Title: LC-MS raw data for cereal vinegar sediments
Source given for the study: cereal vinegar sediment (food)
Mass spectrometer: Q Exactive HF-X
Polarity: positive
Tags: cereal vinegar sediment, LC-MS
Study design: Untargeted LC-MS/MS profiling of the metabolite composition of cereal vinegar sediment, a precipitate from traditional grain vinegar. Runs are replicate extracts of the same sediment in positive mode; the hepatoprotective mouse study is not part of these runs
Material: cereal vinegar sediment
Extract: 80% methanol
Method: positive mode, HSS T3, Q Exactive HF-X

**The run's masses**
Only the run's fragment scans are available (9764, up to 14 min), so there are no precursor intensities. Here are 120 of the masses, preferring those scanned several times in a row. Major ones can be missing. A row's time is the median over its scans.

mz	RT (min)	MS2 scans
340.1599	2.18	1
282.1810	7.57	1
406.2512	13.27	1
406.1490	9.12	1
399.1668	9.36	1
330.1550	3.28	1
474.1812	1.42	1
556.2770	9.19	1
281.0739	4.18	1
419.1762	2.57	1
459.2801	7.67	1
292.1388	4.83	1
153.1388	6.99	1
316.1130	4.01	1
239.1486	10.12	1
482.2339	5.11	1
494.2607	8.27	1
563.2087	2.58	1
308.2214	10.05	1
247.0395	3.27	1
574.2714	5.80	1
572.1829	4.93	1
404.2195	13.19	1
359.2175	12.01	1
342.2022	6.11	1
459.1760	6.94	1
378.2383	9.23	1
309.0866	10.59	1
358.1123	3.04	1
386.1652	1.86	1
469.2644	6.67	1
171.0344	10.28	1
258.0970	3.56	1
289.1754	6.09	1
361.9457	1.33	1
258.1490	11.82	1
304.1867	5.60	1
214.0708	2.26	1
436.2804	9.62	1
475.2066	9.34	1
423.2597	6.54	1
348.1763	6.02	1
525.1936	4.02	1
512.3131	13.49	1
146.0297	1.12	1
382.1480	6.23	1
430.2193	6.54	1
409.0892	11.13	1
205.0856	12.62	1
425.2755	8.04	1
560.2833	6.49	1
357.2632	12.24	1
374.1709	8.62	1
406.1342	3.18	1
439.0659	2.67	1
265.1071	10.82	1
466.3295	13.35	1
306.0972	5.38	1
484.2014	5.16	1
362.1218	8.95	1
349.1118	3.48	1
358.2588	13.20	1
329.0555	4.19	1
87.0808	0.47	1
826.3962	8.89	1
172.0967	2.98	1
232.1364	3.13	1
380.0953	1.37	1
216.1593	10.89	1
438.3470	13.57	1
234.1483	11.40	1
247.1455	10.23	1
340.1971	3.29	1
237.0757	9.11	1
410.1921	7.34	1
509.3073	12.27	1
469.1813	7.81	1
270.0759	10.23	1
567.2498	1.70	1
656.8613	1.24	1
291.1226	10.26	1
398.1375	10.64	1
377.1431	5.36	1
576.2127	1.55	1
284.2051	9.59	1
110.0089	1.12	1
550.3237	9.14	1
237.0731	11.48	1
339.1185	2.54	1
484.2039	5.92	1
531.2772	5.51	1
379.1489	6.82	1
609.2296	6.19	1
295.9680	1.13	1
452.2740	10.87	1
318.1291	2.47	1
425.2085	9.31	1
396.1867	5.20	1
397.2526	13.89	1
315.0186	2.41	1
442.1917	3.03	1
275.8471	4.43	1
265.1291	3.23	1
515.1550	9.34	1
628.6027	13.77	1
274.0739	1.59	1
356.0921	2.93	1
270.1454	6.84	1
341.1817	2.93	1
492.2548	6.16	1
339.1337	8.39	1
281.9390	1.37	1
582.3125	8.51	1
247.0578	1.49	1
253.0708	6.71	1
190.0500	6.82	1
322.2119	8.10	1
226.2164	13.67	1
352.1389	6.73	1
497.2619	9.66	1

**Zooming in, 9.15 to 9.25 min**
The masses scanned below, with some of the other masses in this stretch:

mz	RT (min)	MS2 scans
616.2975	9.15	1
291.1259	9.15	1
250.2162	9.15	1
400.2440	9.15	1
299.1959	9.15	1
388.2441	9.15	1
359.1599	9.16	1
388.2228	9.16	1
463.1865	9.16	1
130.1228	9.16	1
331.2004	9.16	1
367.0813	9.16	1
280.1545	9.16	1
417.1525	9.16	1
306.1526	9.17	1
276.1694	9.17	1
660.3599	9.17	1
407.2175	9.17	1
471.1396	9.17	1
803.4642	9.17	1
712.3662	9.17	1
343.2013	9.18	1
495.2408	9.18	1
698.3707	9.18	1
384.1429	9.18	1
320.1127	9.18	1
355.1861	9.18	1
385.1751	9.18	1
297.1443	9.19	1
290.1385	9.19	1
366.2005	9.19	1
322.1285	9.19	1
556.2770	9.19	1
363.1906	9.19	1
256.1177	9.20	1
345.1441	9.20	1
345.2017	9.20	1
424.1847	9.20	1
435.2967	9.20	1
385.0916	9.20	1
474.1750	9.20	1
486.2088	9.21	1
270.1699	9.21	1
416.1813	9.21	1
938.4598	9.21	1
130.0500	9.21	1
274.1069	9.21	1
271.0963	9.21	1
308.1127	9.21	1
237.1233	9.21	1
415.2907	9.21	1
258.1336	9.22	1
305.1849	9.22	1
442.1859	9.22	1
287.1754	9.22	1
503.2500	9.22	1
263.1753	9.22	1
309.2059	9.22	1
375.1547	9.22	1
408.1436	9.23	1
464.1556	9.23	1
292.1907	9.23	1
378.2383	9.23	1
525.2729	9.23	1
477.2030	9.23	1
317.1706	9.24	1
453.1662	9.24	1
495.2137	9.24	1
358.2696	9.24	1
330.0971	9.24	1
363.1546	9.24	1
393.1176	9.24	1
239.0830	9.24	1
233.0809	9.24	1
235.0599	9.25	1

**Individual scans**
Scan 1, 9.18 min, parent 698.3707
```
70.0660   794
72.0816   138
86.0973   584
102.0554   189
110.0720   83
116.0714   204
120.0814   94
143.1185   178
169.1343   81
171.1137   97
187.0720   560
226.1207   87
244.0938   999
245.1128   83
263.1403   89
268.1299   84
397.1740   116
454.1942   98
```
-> C31H52N7O11+; most likely C31H51N7O11 as [M+H]+. No structure assigned.
Peak assignments:
  454.1942 C19H28N5O8+
  397.1740 C17H25N4O7+
  268.1299 C12H18N3O4+
  263.1403 C14H19N2O3+
  244.0938 C9H14N3O5+
  187.0720 C7H11N2O4+
  171.1137 C8H15N2O2+
  169.1343 C9H17N2O+
  143.1185 C7H15N2O+
  120.0814 C8H10N+
  116.0714 C5H10NO2+
  110.0720 C5H8N3+
  102.0554 C4H8NO2+
  86.0973 C5H12N+
  72.0816 C4H10N+
  70.0660 C4H8N+

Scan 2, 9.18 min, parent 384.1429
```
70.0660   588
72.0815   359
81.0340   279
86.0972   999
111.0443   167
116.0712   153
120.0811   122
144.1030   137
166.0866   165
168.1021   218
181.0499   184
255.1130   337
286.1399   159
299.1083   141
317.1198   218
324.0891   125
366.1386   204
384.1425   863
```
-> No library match. Tentative formulas, best first: C21H22NO6+, score 0.26. Small ions: 144.1030 C7H14NO2+, 120.0811 C8H10N+, 116.0712 C5H10NO2+, 111.0443 C6H7O2+, 86.0972 C5H12N+, 81.0340 C5H5O+, 72.0815 C4H10N+, 70.0660 C4H8N+.

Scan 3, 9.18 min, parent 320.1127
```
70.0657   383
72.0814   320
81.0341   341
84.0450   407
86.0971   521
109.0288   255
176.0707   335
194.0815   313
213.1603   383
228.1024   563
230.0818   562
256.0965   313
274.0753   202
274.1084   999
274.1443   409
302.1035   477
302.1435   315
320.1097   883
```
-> C16H18NO6+; most likely C16H17NO6 as [M+H]+. No structure assigned.
Peak assignments:
  302.1035 C16H16NO5+ loss of H2O
  274.1084 C15H16NO4+ loss of CH2O2
  230.0818 C13H12NO3+ loss of C3H6O3
  228.1024 C14H14NO2+ loss of C2H4O4
  194.0815 C10H12NO3+ loss of C6H6O3
  176.0707 C10H10NO2+ loss of C6H8O4
  109.0288 C6H5O2+
  86.0971 C5H12N+
  84.0450 C4H6NO+
  81.0341 C5H5O+
  72.0814 C4H10N+
  70.0657 C4H8N+

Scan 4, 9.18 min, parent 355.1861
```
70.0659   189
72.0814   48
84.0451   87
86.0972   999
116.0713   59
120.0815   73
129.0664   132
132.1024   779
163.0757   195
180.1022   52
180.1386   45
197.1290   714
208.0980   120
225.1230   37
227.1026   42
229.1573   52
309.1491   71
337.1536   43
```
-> C17H27N2O6+; most likely C17H26N2O6 as [M+H]+. No structure assigned.
Peak assignments:
  208.0980 C11H14NO3+ loss of C6H13NO3
  197.1290 C10H17N2O2+ loss of C7H10O4
  180.1386 C11H18NO+ loss of C6H9NO5
  180.1022 C10H14NO2+ loss of C7H13NO4
  163.0757 C10H11O2+ loss of C7H16N2O4
  132.1024 C6H14NO2+
  129.0664 C5H9N2O2+
  120.0815 C8H10N+
  116.0713 C5H10NO2+
  86.0972 C5H12N+
  84.0451 C4H6NO+
  72.0814 C4H10N+
  70.0659 C4H8N+

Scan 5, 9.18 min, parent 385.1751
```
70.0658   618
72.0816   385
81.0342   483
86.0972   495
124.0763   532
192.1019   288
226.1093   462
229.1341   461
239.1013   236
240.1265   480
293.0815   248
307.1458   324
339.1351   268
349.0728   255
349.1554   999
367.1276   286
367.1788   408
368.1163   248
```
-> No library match. Tentative formulas, best first: C21H25N2O5+, score 0.38. Losses from the precursor: 2 H2O to 349.1554, C2H6O to 339.1351. Small ions: 124.0763 C7H10NO+, 86.0972 C5H12N+, 81.0342 C5H5O+, 72.0816 C4H10N+, 70.0658 C4H8N+.

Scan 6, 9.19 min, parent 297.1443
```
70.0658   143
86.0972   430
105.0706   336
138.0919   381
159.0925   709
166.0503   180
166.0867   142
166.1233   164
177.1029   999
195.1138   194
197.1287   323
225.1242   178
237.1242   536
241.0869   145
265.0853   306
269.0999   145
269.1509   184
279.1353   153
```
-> Ion formula C14H21N2O5+; adduct and structure open.
Peak assignments:
  279.1353 C14H19N2O4+ loss of H2O
  269.1509 C13H21N2O4+ loss of CO
  237.1242 C12H17N2O3+ loss of C2H4O2
  225.1242 C11H17N2O3+ loss of C3H4O2
  197.1287 C10H17N2O2+ loss of C4H4O3
  195.1138 C10H15N2O2+ loss of C4H6O3
  177.1029 C10H13N2O+ loss of C4H8O4
  166.1233 C10H16NO+ loss of C4H5NO4
  166.0867 C9H12NO2+ loss of C5H9NO3
  166.0503 C8H8NO3+ loss of C6H13NO2
  159.0925 C10H11N2+ loss of C4H10O5
  138.0919 C8H12NO+ loss of C6H9NO4
  105.0706 C8H9+ loss of C6H12N2O5
  86.0972 C5H12N+
  70.0658 C4H8N+

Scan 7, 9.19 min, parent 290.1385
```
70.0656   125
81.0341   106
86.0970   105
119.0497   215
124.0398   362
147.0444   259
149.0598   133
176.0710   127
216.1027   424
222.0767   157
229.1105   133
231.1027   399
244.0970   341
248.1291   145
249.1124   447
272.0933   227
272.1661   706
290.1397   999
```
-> Ion formula C16H20NO4+; adduct and structure open.
Peak assignments:
  290.1397 C16H20NO4+ precursor
  249.1124 C14H17O4+ loss of C2H3N
  248.1291 C14H18NO3+ loss of C2H2O
  244.0970 C14H14NO3+ loss of C2H6O
  231.1027 C14H15O3+ loss of C2H5NO
  229.1105 C14H15NO2+•
  222.0767 C11H12NO4+ loss of C5H8
  216.1027 C13H14NO2+ loss of C3H6O2
  176.0710 C10H10NO2+ loss of C6H10O2
  149.0598 C9H9O2+ loss of C7H11NO2
  147.0444 C9H7O2+ loss of C7H13NO2
  124.0398 C6H6NO2+ loss of C10H14O2
  119.0497 C8H7O+ loss of C8H13NO3
  86.0970 C5H12N+
  81.0341 C5H5O+
  70.0656 C4H8N+

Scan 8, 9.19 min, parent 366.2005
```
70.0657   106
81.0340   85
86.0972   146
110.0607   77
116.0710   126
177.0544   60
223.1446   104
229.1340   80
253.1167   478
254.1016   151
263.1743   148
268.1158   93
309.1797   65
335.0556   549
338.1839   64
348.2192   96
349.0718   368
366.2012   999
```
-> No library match. No formula scored well. Small ions: 116.0710 C5H10NO2+, 110.0607 C6H8NO+, 86.0972 C5H12N+, 81.0340 C5H5O+, 70.0657 C4H8N+.

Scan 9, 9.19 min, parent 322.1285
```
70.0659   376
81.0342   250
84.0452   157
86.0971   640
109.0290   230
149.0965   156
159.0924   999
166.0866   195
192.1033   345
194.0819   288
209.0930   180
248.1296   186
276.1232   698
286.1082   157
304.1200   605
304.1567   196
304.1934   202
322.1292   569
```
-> C16H20NO6+; most likely C16H19NO6 as [M+H]+. No structure assigned.
Peak assignments:
  322.1292 C16H20NO6+ precursor
  304.1200 C16H18NO5+ loss of H2O
  286.1082 C16H16NO4+ loss of 2 H2O
  248.1296 C14H18NO3+ loss of C2H2O3
  194.0819 C10H12NO3+ loss of C6H8O3
  192.1033 C11H14NO2+ loss of C5H6O4
  166.0866 C9H12NO2+ loss of C7H8O4
  149.0965 C10H13O+ loss of C6H7NO5
  109.0290 C6H5O2+
  86.0971 C5H12N+
  84.0452 C4H6NO+
  81.0342 C5H5O+
  70.0659 C4H8N+

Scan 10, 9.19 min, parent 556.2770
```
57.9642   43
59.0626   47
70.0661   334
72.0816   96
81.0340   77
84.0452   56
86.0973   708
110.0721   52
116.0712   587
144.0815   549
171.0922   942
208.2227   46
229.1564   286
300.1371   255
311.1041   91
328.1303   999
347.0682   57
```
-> C28H38N5O7+; most likely C28H37N5O7 as [M+H]+. No structure assigned.
Peak assignments:
  328.1303 C17H18N3O4+
  311.1041 C17H15N2O4+
  300.1371 C18H20O4+•
  229.1564 C11H21N2O3+
  171.0922 C11H11N2+
  144.0815 C10H10N+
  116.0712 C5H10NO2+
  110.0721 C5H8N3+
  86.0973 C5H12N+
  84.0452 C4H6NO+
  81.0340 C5H5O+
  72.0816 C4H10N+
  70.0661 C4H8N+

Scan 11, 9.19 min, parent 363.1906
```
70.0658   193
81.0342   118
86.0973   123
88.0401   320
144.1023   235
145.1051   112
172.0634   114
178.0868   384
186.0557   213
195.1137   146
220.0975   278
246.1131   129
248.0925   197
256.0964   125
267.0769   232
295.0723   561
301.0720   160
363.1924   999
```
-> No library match. No formula scored well. Small ions: 144.1023 C7H14NO2+, 88.0401 C3H6NO2+, 86.0973 C5H12N+, 81.0342 C5H5O+, 70.0658 C4H8N+.

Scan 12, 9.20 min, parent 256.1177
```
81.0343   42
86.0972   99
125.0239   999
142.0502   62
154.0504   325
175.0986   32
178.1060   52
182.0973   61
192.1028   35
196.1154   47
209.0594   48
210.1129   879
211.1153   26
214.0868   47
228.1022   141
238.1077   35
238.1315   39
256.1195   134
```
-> C12H18NO5+; most likely C12H17NO5 as [M+H]+. No structure assigned.
Peak assignments:
  256.1195 C12H18NO5+ precursor
  210.1129 C11H16NO3+ loss of CH2O2
  154.0504 C7H8NO3+ loss of C5H10O2
  142.0502 C6H8NO3+ loss of C6H10O2
  125.0239 C6H5O3+ loss of C6H13NO2
  86.0972 C5H12N+ loss of C7H6O5
  81.0343 C5H5O+ loss of C7H13NO4

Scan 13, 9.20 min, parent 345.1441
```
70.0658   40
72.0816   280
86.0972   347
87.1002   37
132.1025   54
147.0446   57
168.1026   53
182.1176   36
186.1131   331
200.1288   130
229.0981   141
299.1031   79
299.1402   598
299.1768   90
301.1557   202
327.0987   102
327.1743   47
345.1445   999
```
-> C18H21N2O5+; most likely C18H20N2O5 as [M+H]+. No structure assigned.
Peak assignments:
  345.1445 C18H21N2O5+ precursor
  301.1557 C17H21N2O3+ loss of CO2
  299.1402 C17H19N2O3+ loss of CH2O2
  299.1031 C16H15N2O4+ loss of C2H6O
  229.0981 C13H13N2O2+ loss of C5H8O3
  186.1131 C9H16NO3+ loss of C9H5NO2
  182.1176 C10H16NO2+ loss of C8H5NO3
  168.1026 C9H14NO2+ loss of C9H7NO3
  147.0446 C9H7O2+ loss of C9H14N2O3
  132.1025 C6H14NO2+
  86.0972 C5H12N+
  72.0816 C4H10N+
  70.0658 C4H8N+

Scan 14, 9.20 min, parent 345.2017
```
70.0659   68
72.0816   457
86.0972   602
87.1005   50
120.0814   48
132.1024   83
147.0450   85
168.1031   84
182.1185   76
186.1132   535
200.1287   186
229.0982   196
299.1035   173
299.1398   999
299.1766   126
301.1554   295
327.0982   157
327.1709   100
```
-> C16H29N2O6+; most likely C16H28N2O6 as [M+H]+. No structure assigned. A better scan would help confirm this.
Peak assignments:
  229.0982 C13H13N2O2+
  200.1287 C10H18NO3+ loss of C6H11NO3
  186.1132 C9H16NO3+ loss of C7H13NO3
  182.1185 C10H16NO2+ loss of C6H13NO4
  168.1031 C9H14NO2+ loss of C7H15NO4
  147.0450 C9H7O2+
  132.1024 C6H14NO2+
  120.0814 C8H10N+
  86.0972 C5H12N+
  72.0816 C4H10N+
  70.0659 C4H8N+

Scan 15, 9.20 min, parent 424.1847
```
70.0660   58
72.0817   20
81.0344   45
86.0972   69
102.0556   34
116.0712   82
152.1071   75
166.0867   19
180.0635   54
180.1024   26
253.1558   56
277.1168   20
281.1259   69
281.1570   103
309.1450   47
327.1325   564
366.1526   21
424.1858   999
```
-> C21H27N3NaO5+; most likely C21H27N3O5 as [M+Na]+. No structure assigned. Another ion of the same compound would help confirm this.
Peak assignments:
  424.1858 C21H27N3NaO5+ precursor
  327.1325 C16H20N2NaO4+ loss of C5H7NO
  309.1450 C15H21N2O5+ loss of C6H6NNa
  253.1558 C13H21N2O3+ loss of C8H6NNaO2
  180.1024 C10H14NO2+
  180.0635 C7H11NNaO3+
  152.1071 C9H14NO+
  116.0712 C5H10NO2+
  102.0556 C4H8NO2+
  86.0972 C5H12N+
  81.0344 C5H5O+
  70.0660 C4H8N+

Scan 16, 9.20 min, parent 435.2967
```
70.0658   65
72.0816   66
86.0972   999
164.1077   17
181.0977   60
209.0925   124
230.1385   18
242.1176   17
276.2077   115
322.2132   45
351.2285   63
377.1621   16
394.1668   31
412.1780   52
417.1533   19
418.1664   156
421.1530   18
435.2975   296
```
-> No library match. Tentative formulas, best first: C23H39N4O4+, score 0.26. Small ions: 86.0972 C5H12N+, 72.0816 C4H10N+, 70.0658 C4H8N+.

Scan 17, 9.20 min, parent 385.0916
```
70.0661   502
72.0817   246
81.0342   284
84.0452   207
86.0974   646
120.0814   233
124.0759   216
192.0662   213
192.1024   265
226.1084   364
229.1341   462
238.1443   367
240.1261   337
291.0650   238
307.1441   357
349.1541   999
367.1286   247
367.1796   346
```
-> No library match. No formula scored well. Small ions: 124.0759 C7H10NO+, 120.0814 C8H10N+, 86.0974 C5H12N+, 84.0452 C4H6NO+, 81.0342 C5H5O+.

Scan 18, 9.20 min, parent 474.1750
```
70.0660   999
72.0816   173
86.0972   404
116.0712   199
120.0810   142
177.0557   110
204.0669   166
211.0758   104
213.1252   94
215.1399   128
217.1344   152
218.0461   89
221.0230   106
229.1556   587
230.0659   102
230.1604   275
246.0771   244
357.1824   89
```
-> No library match. No formula scored well. Small ions: 120.0810 C8H10N+, 116.0712 C5H10NO2+, 86.0972 C5H12N+, 72.0816 C4H10N+, 70.0660 C4H8N+.

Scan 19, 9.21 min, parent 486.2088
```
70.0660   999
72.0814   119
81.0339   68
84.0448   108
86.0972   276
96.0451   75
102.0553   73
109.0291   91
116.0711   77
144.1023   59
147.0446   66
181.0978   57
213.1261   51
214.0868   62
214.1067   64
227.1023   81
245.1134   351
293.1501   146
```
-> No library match. No formula scored well. Small ions: 144.1023 C7H14NO2+, 116.0711 C5H10NO2+, 109.0291 C6H5O2+, 102.0553 C4H8NO2+, 96.0451 C5H6NO+, 86.0972 C5H12N+, 84.0448 C4H6NO+, 81.0339 C5H5O+, 72.0814 C4H10N+, 70.0660 C4H8N+.

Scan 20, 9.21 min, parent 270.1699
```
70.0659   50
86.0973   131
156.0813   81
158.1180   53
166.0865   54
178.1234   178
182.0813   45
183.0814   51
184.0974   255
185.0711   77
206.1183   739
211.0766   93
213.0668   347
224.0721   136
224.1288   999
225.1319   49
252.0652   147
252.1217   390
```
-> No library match. No formula scored well. Losses from the precursor: C2H6O to 224.1288. Small ions: 158.1180 C8H16NO2+, 86.0973 C5H12N+, 70.0659 C4H8N+.

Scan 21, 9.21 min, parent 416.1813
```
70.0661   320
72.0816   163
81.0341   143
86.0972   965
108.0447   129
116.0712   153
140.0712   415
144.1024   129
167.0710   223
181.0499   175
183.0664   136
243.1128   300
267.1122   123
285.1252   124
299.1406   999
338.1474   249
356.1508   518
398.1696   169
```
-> Ion formula probably C21H26N3O6+.
Peak assignments:
  356.1508 C20H22NO5+ loss of CH4N2O
  299.1406 C17H19N2O3+ loss of C4H7NO3
  285.1252 C16H17N2O3+ loss of C5H9NO3
  267.1122 C13H17NO5+•
  183.0664 C9H11O4+
  181.0499 C9H9O4+
  167.0710 C9H11O3+
  144.1024 C7H14NO2+
  140.0712 C7H10NO2+
  116.0712 C5H10NO2+
  108.0447 C6H6NO+
  86.0972 C5H12N+
  81.0341 C5H5O+
  72.0816 C4H10N+
  70.0661 C4H8N+

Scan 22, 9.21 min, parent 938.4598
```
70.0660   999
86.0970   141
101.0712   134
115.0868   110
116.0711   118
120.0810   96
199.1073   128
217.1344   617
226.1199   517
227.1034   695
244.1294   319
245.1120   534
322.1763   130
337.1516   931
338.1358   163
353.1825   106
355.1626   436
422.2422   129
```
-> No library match. No formula scored well. Small ions: 120.0810 C8H10N+, 116.0711 C5H10NO2+, 115.0868 C5H11N2O+, 101.0712 C4H9N2O+, 86.0970 C5H12N+, 70.0660 C4H8N+.

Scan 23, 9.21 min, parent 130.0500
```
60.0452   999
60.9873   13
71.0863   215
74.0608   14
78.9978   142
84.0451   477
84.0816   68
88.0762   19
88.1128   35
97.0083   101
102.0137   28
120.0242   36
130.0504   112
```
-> Ion formula C5H8NO3+; adduct and structure open.
Peak assignments:
  130.0504 C5H8NO3+ precursor
  84.0451 C4H6NO+ loss of CH2O2
  60.0452 C2H6NO+ loss of C3H2O2

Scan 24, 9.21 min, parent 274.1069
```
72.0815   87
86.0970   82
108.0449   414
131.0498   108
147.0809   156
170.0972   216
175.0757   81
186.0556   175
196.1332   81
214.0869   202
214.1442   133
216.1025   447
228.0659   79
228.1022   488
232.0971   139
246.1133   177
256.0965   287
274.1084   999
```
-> Ion formula C15H16NO4+; adduct and structure open.
Peak assignments:
  274.1084 C15H16NO4+ precursor
  246.1133 C14H16NO3+ loss of CO
  232.0971 C13H14NO3+ loss of C2H2O
  228.1022 C14H14NO2+ loss of CH2O2
  228.0659 C13H10NO3+ loss of C2H6O
  216.1025 C13H14NO2+ loss of C2H2O2
  214.0869 C13H12NO2+ loss of C2H4O2
  186.0556 C11H8NO2+ loss of C4H8O2
  175.0757 C11H11O2+ loss of C4H5NO2
  170.0972 C12H12N+ loss of C3H4O4
  147.0809 C10H11O+ loss of C5H5NO3
  131.0498 C9H7O+ loss of C6H9NO3
  108.0449 C6H6NO+ loss of C9H10O3
  72.0815 C4H10N+

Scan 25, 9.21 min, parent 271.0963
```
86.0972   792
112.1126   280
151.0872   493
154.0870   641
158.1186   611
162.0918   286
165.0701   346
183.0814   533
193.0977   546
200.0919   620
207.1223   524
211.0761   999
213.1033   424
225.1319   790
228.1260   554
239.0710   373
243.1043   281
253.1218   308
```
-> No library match. No formula scored well. Losses from the precursor: CH4O to 239.0710, C2H4O2 to 211.0761. Small ions: 154.0870 C8H12NO2+, 151.0872 C8H11N2O+, 112.1126 C7H14N+, 86.0972 C5H12N+.

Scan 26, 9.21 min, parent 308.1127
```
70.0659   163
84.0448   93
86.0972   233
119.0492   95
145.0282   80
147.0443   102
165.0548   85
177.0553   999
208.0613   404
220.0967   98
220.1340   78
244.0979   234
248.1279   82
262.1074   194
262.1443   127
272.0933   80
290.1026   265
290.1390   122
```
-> C15H18NO6+; most likely C15H17NO6 as [M+H]+. No structure assigned.
Peak assignments:
  290.1026 C15H16NO5+ loss of H2O
  272.0933 C15H14NO4+ loss of 2 H2O
  244.0979 C14H14NO3+ loss of CH2O2 + H2O
  220.1340 C13H18NO2+ loss of C2O4
  208.0613 C10H10NO4+ loss of C5H8O2
  177.0553 C10H9O3+ loss of C5H9NO3
  165.0548 C9H9O3+ loss of C6H9NO3
  147.0443 C9H7O2+ loss of C6H11NO4
  145.0282 C9H5O2+ loss of C6H13NO4
  119.0492 C8H7O+ loss of C7H11NO5
  86.0972 C5H12N+
  84.0448 C4H6NO+
  70.0659 C4H8N+

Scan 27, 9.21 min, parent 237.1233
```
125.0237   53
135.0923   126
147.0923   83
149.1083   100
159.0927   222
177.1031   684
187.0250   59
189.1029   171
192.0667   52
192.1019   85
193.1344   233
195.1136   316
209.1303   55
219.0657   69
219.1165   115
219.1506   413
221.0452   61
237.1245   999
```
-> C12H17N2O3+; most likely C12H16N2O3 as [M+H]+. No structure assigned.
Peak assignments:
  237.1245 C12H17N2O3+ precursor
  209.1303 C11H17N2O2+ loss of CO
  195.1136 C10H15N2O2+ loss of C2H2O
  193.1344 C11H17N2O+ loss of CO2
  192.1019 C11H14NO2+ loss of CH3NO
  192.0667 C10H10NO3+ loss of C2H7N
  189.1029 C11H13N2O+ loss of CH4O2
  177.1031 C10H13N2O+ loss of C2H4O2
  159.0927 C10H11N2+ loss of C2H6O3
  149.1083 C9H13N2+ loss of C3H4O3
  147.0923 C9H11N2+ loss of C3H6O3
  135.0923 C8H11N2+ loss of C4H6O3
  125.0237 C6H5O3+ loss of C6H12N2

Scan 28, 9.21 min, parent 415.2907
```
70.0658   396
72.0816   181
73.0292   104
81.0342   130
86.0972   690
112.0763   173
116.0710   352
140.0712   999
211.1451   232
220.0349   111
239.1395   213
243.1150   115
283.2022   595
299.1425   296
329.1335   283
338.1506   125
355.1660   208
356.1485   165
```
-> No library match. Tentative formulas, best first: C20H39N4O5+, score 0.18. Small ions: 140.0712 C7H10NO2+, 116.0710 C5H10NO2+, 112.0763 C6H10NO+, 86.0972 C5H12N+, 81.0342 C5H5O+, 73.0292 C3H5O2+, 72.0816 C4H10N+, 70.0658 C4H8N+.

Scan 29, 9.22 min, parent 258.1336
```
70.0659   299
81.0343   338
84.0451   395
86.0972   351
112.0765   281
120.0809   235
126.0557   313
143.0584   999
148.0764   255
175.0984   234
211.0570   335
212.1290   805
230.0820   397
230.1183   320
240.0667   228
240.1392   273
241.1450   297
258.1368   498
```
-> Ion formula probably C12H20NO5+.
Peak assignments:
  258.1368 C12H20NO5+ precursor
  212.1290 C11H18NO3+ loss of CH2O2
  148.0764 C9H10NO+
  126.0557 C6H8NO2+ loss of C6H12O3
  120.0809 C8H10N+ loss of C4H10O5
  112.0765 C6H10NO+ loss of C6H10O4
  86.0972 C5H12N+ loss of C7H8O5
  84.0451 C4H6NO+ loss of C8H14O4
  81.0343 C5H5O+ loss of C7H15NO4
  70.0659 C4H8N+ loss of C8H12O5

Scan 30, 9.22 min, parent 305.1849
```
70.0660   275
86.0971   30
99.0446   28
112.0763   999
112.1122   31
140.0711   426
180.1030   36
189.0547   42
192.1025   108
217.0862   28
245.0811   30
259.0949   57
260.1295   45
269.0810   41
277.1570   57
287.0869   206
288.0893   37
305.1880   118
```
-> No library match. Tentative formulas, best first: C17H25N2O3+, score 0.16. Small ions: 140.0711 C7H10NO2+, 112.0763 C6H10NO+, 70.0660 C4H8N+.

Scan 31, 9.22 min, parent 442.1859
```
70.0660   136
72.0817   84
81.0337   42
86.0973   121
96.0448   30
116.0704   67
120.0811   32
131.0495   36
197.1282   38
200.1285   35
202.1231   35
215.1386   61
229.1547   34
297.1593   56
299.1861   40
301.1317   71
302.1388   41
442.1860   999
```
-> Ion formula probably C24H28NO7+.
Peak assignments:
  442.1860 C24H28NO7+ precursor
  301.1317 C17H19NO4+•
  297.1593 C15H23NO5+•
  202.1231 C13H16NO+
  200.1285 C10H18NO3+
  131.0495 C9H7O+
  120.0811 C8H10N+
  116.0704 C5H10NO2+
  96.0448 C5H6NO+
  86.0973 C5H12N+
  81.0337 C5H5O+
  72.0817 C4H10N+
  70.0660 C4H8N+

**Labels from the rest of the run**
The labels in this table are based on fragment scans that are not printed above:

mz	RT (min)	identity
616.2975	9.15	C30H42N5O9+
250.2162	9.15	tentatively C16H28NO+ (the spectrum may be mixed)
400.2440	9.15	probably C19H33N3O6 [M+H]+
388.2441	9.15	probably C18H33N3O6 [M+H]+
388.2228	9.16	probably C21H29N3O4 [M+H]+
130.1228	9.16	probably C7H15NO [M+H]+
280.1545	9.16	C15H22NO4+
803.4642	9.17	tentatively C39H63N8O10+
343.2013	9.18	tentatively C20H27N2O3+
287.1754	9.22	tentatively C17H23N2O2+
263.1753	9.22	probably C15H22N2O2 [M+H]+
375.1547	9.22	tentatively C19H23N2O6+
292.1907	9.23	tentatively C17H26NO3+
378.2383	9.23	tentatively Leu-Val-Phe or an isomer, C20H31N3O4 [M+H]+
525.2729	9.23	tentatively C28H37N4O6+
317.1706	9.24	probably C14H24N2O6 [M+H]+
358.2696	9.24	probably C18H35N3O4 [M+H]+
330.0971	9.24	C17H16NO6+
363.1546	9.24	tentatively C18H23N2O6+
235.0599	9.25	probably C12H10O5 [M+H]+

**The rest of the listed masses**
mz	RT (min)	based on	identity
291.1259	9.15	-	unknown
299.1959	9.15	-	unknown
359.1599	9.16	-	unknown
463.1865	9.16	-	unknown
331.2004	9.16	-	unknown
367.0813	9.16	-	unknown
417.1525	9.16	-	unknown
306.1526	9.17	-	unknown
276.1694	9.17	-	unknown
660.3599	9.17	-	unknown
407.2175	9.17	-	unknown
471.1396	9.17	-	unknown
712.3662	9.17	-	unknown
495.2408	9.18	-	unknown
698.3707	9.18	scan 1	probably C31H51N7O11 [M+H]+
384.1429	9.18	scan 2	unknown
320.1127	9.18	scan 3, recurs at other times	probably C16H17NO6 [M+H]+ (perhaps background, or a peak's tail)
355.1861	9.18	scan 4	probably C17H26N2O6 [M+H]+
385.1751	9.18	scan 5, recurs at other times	unknown (perhaps background, or a peak's tail)
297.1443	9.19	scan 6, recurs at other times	C14H21N2O5+ (perhaps background, or a peak's tail)
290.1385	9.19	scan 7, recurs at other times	C16H20NO4+ (perhaps background, or a peak's tail)
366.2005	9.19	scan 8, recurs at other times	unknown (perhaps background, or a peak's tail)
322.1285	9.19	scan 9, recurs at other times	probably C16H19NO6 [M+H]+ (perhaps background, or a peak's tail)
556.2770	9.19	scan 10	probably C28H37N5O7 [M+H]+
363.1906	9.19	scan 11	unknown
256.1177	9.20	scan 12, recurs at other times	probably C12H17NO5 [M+H]+ (perhaps background, or a peak's tail)
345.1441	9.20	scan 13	probably C18H20N2O5 [M+H]+
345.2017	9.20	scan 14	probably C16H28N2O6 [M+H]+
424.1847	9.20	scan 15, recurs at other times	probably C21H27N3O5 [M+Na]+ (perhaps background, or a peak's tail)
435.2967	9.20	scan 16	unknown
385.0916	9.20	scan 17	unknown
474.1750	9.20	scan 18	unknown
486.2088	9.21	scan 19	unknown
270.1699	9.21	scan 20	unknown
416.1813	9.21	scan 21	tentatively C21H26N3O6+
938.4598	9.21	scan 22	unknown
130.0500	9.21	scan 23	C5H8NO3+
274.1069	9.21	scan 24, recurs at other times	C15H16NO4+ (perhaps background, or a peak's tail)
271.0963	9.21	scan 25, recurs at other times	unknown (perhaps background, or a peak's tail)
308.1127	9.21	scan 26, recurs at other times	probably C15H17NO6 [M+H]+ (perhaps background, or a peak's tail)
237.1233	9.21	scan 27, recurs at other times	probably C12H16N2O3 [M+H]+ (perhaps background, or a peak's tail)
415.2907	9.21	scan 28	unknown
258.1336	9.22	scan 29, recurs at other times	tentatively C12H20NO5+ (perhaps background, or a peak's tail)
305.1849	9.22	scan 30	unknown
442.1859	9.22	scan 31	tentatively C24H28NO7+
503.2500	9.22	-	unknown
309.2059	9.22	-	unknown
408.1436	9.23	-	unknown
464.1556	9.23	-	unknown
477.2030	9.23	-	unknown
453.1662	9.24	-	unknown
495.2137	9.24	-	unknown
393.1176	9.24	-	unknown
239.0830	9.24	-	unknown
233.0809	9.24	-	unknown